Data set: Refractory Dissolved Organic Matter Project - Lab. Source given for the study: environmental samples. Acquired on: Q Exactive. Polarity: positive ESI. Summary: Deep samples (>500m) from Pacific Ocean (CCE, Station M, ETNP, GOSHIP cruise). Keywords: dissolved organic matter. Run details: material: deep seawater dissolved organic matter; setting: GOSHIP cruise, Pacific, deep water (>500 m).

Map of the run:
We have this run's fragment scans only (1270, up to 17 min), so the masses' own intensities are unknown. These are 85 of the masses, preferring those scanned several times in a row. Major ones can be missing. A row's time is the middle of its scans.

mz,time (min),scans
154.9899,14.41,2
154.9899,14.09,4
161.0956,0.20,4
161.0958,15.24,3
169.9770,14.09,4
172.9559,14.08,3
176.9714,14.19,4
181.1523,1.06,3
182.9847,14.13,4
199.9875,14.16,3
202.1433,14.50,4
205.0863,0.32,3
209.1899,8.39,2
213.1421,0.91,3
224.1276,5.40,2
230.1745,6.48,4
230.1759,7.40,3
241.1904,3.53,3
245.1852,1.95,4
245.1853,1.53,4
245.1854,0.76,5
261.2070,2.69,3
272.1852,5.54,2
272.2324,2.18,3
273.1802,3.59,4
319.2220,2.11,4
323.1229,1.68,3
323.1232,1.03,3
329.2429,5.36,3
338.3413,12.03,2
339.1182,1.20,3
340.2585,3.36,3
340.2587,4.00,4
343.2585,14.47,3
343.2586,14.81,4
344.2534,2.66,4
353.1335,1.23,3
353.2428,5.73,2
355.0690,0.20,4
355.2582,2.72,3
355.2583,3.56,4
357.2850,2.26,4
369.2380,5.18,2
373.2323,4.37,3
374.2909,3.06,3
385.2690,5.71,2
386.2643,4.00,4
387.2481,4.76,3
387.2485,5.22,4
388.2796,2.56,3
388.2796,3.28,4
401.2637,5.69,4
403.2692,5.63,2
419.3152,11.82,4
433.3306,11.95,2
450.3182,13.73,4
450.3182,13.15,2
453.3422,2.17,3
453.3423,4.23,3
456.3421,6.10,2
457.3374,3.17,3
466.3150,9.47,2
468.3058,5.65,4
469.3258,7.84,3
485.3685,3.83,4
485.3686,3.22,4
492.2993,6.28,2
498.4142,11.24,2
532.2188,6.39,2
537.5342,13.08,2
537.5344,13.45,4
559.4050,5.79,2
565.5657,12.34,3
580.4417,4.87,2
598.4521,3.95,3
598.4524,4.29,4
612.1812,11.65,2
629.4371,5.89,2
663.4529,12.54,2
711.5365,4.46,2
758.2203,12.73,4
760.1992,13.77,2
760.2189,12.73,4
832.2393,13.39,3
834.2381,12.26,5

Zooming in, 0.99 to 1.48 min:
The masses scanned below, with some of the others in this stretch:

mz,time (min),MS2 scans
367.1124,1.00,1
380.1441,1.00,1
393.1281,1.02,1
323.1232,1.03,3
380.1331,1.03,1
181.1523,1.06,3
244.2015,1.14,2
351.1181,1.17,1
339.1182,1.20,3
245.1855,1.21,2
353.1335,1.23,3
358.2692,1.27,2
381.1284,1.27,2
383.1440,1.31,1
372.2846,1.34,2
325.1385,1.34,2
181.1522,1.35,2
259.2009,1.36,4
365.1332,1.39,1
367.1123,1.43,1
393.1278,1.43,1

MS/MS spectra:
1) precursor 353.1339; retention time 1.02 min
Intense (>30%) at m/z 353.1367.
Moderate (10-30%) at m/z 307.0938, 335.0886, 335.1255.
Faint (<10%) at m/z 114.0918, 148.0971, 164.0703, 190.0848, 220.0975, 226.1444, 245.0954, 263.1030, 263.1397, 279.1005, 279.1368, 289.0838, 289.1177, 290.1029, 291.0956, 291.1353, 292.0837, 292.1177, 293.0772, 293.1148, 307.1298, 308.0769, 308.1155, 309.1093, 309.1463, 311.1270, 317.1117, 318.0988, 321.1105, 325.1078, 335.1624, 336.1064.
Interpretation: Neutral losses: NH3 to 336.1064, 2 H2O to 317.1117, CH2O2 + H2O to 289.1177.

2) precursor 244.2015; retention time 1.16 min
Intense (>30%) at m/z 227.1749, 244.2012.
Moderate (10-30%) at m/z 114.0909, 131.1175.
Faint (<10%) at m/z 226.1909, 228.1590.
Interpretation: Ion C12H26N3O2+, likely [M+H]+ of C12H25N3O2; structure open.
Candidates for C12H25N3O2 [M+H]+, with the chance of each: 6-amino-N-(6-amino-6-oxohexyl)hexanamide, NCCCCCC(=O)NCCCCCC(N)=O (in silico): 0.18 | other: 0.82
Fragment ions: 114.0909 = C6H12NO+ | 131.1175 = C6H15N2O+ | 226.1909 = C12H24N3O+ (H2O lost) | 227.1749 = C12H23N2O2+ (NH3 lost) | 244.2012 = C12H26N3O2+ (precursor)

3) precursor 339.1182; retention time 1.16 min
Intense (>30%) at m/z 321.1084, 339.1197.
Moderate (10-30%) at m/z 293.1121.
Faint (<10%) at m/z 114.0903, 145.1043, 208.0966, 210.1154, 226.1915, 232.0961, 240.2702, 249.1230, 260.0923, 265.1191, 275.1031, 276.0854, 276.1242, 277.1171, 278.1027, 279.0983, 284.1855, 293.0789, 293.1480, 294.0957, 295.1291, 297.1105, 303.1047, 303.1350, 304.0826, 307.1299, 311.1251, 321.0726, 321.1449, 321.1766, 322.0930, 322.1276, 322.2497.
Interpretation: Neutral losses: CH3NO to 294.0957, CH2O2 to 293.1121.

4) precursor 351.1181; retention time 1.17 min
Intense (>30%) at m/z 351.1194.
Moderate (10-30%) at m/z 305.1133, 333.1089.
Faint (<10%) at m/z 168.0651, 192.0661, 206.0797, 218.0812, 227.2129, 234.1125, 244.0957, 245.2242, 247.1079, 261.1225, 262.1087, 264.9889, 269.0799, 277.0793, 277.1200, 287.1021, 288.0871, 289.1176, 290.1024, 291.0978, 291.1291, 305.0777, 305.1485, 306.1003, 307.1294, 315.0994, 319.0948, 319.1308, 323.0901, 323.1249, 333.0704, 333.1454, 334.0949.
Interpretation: Neutral losses: CH2O2 to 305.1133, CH2O2 + H2O to 287.1021. Small ions: 168.0651 C8H10NO3+.

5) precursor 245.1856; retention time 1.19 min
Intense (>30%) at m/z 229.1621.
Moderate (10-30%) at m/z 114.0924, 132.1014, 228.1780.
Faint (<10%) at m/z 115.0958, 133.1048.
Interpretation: Composition C12H25N2O3+; not identified further. A better scan would help confirm this. Some main peaks are unassigned, so the spectrum may be mixed.

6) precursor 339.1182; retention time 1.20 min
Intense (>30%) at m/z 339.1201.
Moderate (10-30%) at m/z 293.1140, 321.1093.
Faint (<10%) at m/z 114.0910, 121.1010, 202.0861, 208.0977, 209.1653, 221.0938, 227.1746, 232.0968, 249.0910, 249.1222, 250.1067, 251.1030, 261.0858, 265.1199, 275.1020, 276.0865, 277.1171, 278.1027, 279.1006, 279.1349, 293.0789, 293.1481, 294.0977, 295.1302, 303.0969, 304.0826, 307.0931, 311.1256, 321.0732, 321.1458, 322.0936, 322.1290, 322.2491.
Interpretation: Neutral losses: 2 H2O to 303.0969, CH2O2 + H2O to 275.1020. Small ions: 121.1010 C9H13+, 114.0910 C6H12NO+.

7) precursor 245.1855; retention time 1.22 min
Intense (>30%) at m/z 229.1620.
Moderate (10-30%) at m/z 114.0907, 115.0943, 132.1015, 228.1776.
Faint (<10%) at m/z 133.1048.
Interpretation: Composition C12H25N2O3+; not identified further. A better scan would help confirm this. Some main peaks are unassigned, so the spectrum may be mixed.

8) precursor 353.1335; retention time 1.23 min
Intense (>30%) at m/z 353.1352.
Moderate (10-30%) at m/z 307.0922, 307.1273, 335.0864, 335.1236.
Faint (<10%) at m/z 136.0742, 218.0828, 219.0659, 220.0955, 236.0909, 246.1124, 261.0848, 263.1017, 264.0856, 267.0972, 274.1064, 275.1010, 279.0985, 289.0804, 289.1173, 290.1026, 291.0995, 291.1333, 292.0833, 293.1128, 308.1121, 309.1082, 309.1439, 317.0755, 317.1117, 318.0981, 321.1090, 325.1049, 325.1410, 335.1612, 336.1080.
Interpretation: Neutral losses: CH2O2 to 307.1273, C2H6O to 307.0922, C2H4O2 to 293.1128, CH2O2 + H2O to 289.1173.

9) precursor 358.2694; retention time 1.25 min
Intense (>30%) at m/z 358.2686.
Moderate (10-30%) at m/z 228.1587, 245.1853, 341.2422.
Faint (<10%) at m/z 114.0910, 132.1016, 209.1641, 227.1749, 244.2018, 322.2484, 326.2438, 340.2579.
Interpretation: [M+H]+ of C18H35N3O4, probably 6-[6-(6-aminohexanoylamino)hexanoylamino]hexanoic acid, NCCCCCC(=O)NCCCCCC(=O)NCCCCCC(=O)O.
Candidates for C18H35N3O4 [M+H]+, with the chance of each: 6-[6-(6-aminohexanoylamino)hexanoylamino]hexanoic acid, NCCCCCC(=O)NCCCCCC(=O)NCCCCCC(=O)O: 0.78 | other: 0.22
Fragment ions: 114.0910 = C6H12NO+ (*C(=O)CCCCCN) | 132.1016 = C6H14NO2+ (*NCCCCCC(=O)O) | 209.1641 = C12H21N2O+ | 227.1749 = C12H23N2O2+ (*C(=O)CCCCCNC(=O)CCCCCN) | 228.1587 = C12H22NO3+ (*CCCCCC(=O)NCCCCCC(=O)O) | 244.2018 = C12H26N3O2+ (*NC(=O)CCCCCNC(=O)CCCCCN) | 245.1853 = C12H25N2O3+ (*NCCCCCC(=O)NCCCCCC(=O)O) | 322.2484 = C18H32N3O2+ (2 H2O lost) | 326.2438 = C17H32N3O3+ (CH4O lost) | 340.2579 = C18H34N3O3+ (H2O lost) | 341.2422 = C18H33N2O4+ (NH3 lost) | 358.2686 = C18H36N3O4+ (precursor)

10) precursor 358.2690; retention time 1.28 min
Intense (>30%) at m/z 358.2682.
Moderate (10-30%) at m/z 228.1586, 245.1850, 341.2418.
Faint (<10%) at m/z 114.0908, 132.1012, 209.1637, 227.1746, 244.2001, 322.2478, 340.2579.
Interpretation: [M+H]+ of C18H35N3O4, probably 6-[6-(6-aminohexanoylamino)hexanoylamino]hexanoic acid, NCCCCCC(=O)NCCCCCC(=O)NCCCCCC(=O)O.
Candidates for C18H35N3O4 [M+H]+, with the chance of each: 6-[6-(6-aminohexanoylamino)hexanoylamino]hexanoic acid, NCCCCCC(=O)NCCCCCC(=O)NCCCCCC(=O)O: 0.78 | other: 0.22
Fragment ions: 114.0908 = C6H12NO+ (*C(=O)CCCCCN) | 132.1012 = C6H14NO2+ (*NCCCCCC(=O)O) | 209.1637 = C12H21N2O+ | 227.1746 = C12H23N2O2+ (*C(=O)CCCCCNC(=O)CCCCCN) | 228.1586 = C12H22NO3+ (*CCCCCC(=O)NCCCCCC(=O)O) | 244.2001 = C12H26N3O2+ (*NC(=O)CCCCCNC(=O)CCCCCN) | 245.1850 = C12H25N2O3+ (*NCCCCCC(=O)NCCCCCC(=O)O) | 322.2478 = C18H32N3O2+ (2 H2O lost) | 340.2579 = C18H34N3O3+ (H2O lost) | 341.2418 = C18H33N2O4+ (NH3 lost) | 358.2682 = C18H36N3O4+ (precursor)

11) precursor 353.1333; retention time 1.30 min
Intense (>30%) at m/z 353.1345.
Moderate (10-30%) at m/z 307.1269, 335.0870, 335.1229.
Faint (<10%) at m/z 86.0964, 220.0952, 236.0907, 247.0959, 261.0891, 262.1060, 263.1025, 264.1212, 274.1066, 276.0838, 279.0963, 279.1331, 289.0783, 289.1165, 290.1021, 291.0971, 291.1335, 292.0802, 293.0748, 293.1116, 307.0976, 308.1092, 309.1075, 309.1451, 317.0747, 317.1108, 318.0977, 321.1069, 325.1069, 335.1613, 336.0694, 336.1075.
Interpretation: Best ion formula, uncertain: C16H21N2O7+. A better scan would help confirm this.
Fragment ions: 86.0964 = C5H12N+ | 220.0952 = C12H14NO3+ | 236.0907 = C12H14NO4+ | 247.0959 = C14H15O4+ | 262.1060 = C14H16NO4+ (C2H5NO3 lost) | 263.1025 = C13H15N2O4+ (C3H6O3 lost) | 264.1212 = C14H18NO4+ (C2H3NO3 lost) | 274.1066 = C15H16NO4+ (CH5NO3 lost) | 279.0963 = C13H15N2O5+ (C3H6O2 lost) | 279.1331 = C14H19N2O4+ (C2H2O3 lost) | 289.1165 = C15H17N2O4+ (CH2O2 + H2O lost) | 290.1021 = C15H16NO5+ (CH5NO2 lost) | 291.0971 = C14H15N2O5+ (C2H6O2 lost) | 291.1335 = C15H19N2O4+ (CH2O3 lost) | 292.0802 = C14H14NO6+ (C2H7NO lost) | 293.0748 = C13H13N2O6+ (C3H8O lost) | 293.1116 = C14H17N2O5+ (C2H4O2 lost) | 307.1269 = C15H19N2O5+ (CH2O2 lost) | 309.1075 = C14H17N2O6+ (C2H4O lost) | 317.1108 = C16H17N2O5+ (2 H2O lost) | 321.1069 = C15H17N2O6+ (CH4O lost) | 335.1229 = C16H19N2O6+ (H2O lost) | 336.1075 = C16H18NO7+ (NH3 lost) | 353.1345 = C16H21N2O7+ (precursor)

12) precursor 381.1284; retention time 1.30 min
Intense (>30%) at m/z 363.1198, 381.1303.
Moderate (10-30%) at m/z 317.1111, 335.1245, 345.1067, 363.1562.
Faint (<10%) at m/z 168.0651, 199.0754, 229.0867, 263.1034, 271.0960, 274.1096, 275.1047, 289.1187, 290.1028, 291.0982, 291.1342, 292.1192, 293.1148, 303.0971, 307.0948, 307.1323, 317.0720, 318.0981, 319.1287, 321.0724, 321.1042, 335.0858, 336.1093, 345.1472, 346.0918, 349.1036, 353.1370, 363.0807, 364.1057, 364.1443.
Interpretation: Likely metal adduct ion.

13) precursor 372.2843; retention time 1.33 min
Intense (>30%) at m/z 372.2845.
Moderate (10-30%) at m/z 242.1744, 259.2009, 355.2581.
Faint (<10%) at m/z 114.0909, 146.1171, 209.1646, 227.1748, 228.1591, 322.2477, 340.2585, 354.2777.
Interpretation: Ion C19H38N3O4+, likely [M+H]+ of C19H37N3O4; structure open.
Candidates for C19H37N3O4 [M+H]+, with the chance of each: COC(=O)CCCCCNC(=O)CCCCCNC(=O)CCCCCN (in silico): 0.21 | other: 0.79
Fragment ions: 114.0909 = C6H12NO+ | 146.1171 = C7H16NO2+ | 209.1646 = C12H21N2O+ | 227.1748 = C12H23N2O2+ | 228.1591 = C12H22NO3+ | 242.1744 = C13H24NO3+ | 259.2009 = C13H27N2O3+ | 322.2477 = C18H32N3O2+ | 340.2585 = C18H34N3O3+ (CH4O lost) | 355.2581 = C19H35N2O4+ (NH3 lost) | 372.2845 = C19H38N3O4+ (precursor)

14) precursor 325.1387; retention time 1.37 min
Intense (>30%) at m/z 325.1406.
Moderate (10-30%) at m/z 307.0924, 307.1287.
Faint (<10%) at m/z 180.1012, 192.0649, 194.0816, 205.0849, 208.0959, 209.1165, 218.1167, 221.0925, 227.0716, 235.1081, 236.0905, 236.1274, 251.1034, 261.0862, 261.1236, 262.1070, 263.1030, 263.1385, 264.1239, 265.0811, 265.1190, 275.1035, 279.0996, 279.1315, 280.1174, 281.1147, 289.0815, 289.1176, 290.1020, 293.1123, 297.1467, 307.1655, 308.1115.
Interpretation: Neutral losses: NH3 to 308.1115, H2O to 307.1287, 2 H2O to 289.1176, CH3NO to 280.1174.

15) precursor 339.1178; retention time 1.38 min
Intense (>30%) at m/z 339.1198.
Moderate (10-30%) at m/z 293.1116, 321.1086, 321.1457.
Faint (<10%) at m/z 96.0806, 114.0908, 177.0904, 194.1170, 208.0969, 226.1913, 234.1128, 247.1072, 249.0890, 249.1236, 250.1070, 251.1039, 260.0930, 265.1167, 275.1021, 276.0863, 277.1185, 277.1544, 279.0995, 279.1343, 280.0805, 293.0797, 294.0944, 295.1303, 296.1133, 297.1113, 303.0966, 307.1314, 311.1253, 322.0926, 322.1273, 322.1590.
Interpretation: Neutral losses: 2 H2O to 303.0966, CH2O2 to 293.1116, CH2O2 + H2O to 275.1021. Small ions: 114.0908 C6H12NO+, 96.0806 C6H10N+.

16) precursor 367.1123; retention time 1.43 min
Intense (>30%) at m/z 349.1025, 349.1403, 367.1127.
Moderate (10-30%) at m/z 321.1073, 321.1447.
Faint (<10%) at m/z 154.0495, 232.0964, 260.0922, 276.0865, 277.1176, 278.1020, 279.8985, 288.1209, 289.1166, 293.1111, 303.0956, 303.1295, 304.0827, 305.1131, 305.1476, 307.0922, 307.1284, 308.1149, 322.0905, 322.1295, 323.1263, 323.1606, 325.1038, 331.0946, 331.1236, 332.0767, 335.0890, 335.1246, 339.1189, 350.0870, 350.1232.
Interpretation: Composition C16H19N2O8+; not identified further.
Fragment ions: 154.0495 = C7H8NO3+ | 232.0964 = C13H14NO3+ | 276.0865 = C14H14NO5+ (C2H5NO3 lost) | 277.1176 = C14H17N2O4+ (C2H2O4 lost) | 278.1020 = C14H16NO5+ (C2H3NO3 lost) | 289.1166 = C15H17N2O4+ (CH2O4 lost) | 293.1111 = C14H17N2O5+ (C2H2O3 lost) | 303.0956 = C15H15N2O5+ (CH2O2 + H2O lost) | 305.1131 = C15H17N2O5+ (CH2O3 lost) | 307.0922 = C14H15N2O6+ (C2H4O2 lost) | 321.1073 = C15H17N2O6+ (CH2O2 lost) | 322.0905 = C15H16NO7+ (CH3NO lost) | 349.1025 = C16H17N2O7+ (H2O lost) | 350.0870 = C16H16NO8+ (NH3 lost) | 367.1127 = C16H19N2O8+ (precursor)

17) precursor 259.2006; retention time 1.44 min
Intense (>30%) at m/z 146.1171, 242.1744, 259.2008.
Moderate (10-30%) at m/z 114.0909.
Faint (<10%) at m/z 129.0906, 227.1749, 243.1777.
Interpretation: Ion C13H27N2O3+, likely [M+H]+ of C13H26N2O3; structure open. Likely class: Fatty Acyls.
Candidates for C13H26N2O3 [M+H]+, with the chance of each: methyl 6-(6-aminohexanoylamino)hexanoate, COC(=O)CCCCCNC(=O)CCCCCN (in silico): 0.21 | other: 0.79
Fragment ions: 114.0909 = C6H12NO+ | 129.0906 = C7H13O2+ | 146.1171 = C7H16NO2+ | 227.1749 = C12H23N2O2+ (CH4O lost) | 242.1744 = C13H24NO3+ (NH3 lost) | 259.2008 = C13H27N2O3+ (precursor)

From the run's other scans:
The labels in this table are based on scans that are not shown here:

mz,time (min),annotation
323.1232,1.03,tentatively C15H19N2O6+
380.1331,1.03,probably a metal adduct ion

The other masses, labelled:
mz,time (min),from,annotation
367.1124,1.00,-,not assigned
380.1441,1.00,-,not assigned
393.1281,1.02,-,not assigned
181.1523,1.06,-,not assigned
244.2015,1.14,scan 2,probably C12H25N3O2 [M+H]+
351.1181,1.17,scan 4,not assigned
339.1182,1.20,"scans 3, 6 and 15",not assigned
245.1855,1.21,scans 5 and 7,probably C12H25N2O3+ (the spectrum may be mixed)
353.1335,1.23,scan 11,tentatively C16H21N2O7+
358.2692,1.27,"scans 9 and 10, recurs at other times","likely 6-[6-(6-aminohexanoylamino)hexanoylamino]hexanoic acid, C18H35N3O4 [M+H]+, usually a lab contaminant (perhaps background, or a peak's tail)"
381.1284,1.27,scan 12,probably a metal adduct ion
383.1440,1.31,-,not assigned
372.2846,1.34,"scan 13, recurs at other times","probably C19H37N3O4 [M+H]+ (perhaps background, or a peak's tail)"
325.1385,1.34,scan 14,not assigned
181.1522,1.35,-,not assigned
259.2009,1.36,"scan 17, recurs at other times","probably C13H26N2O3 [M+H]+ (perhaps background, or a peak's tail)"
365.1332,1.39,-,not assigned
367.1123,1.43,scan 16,C16H19N2O8+
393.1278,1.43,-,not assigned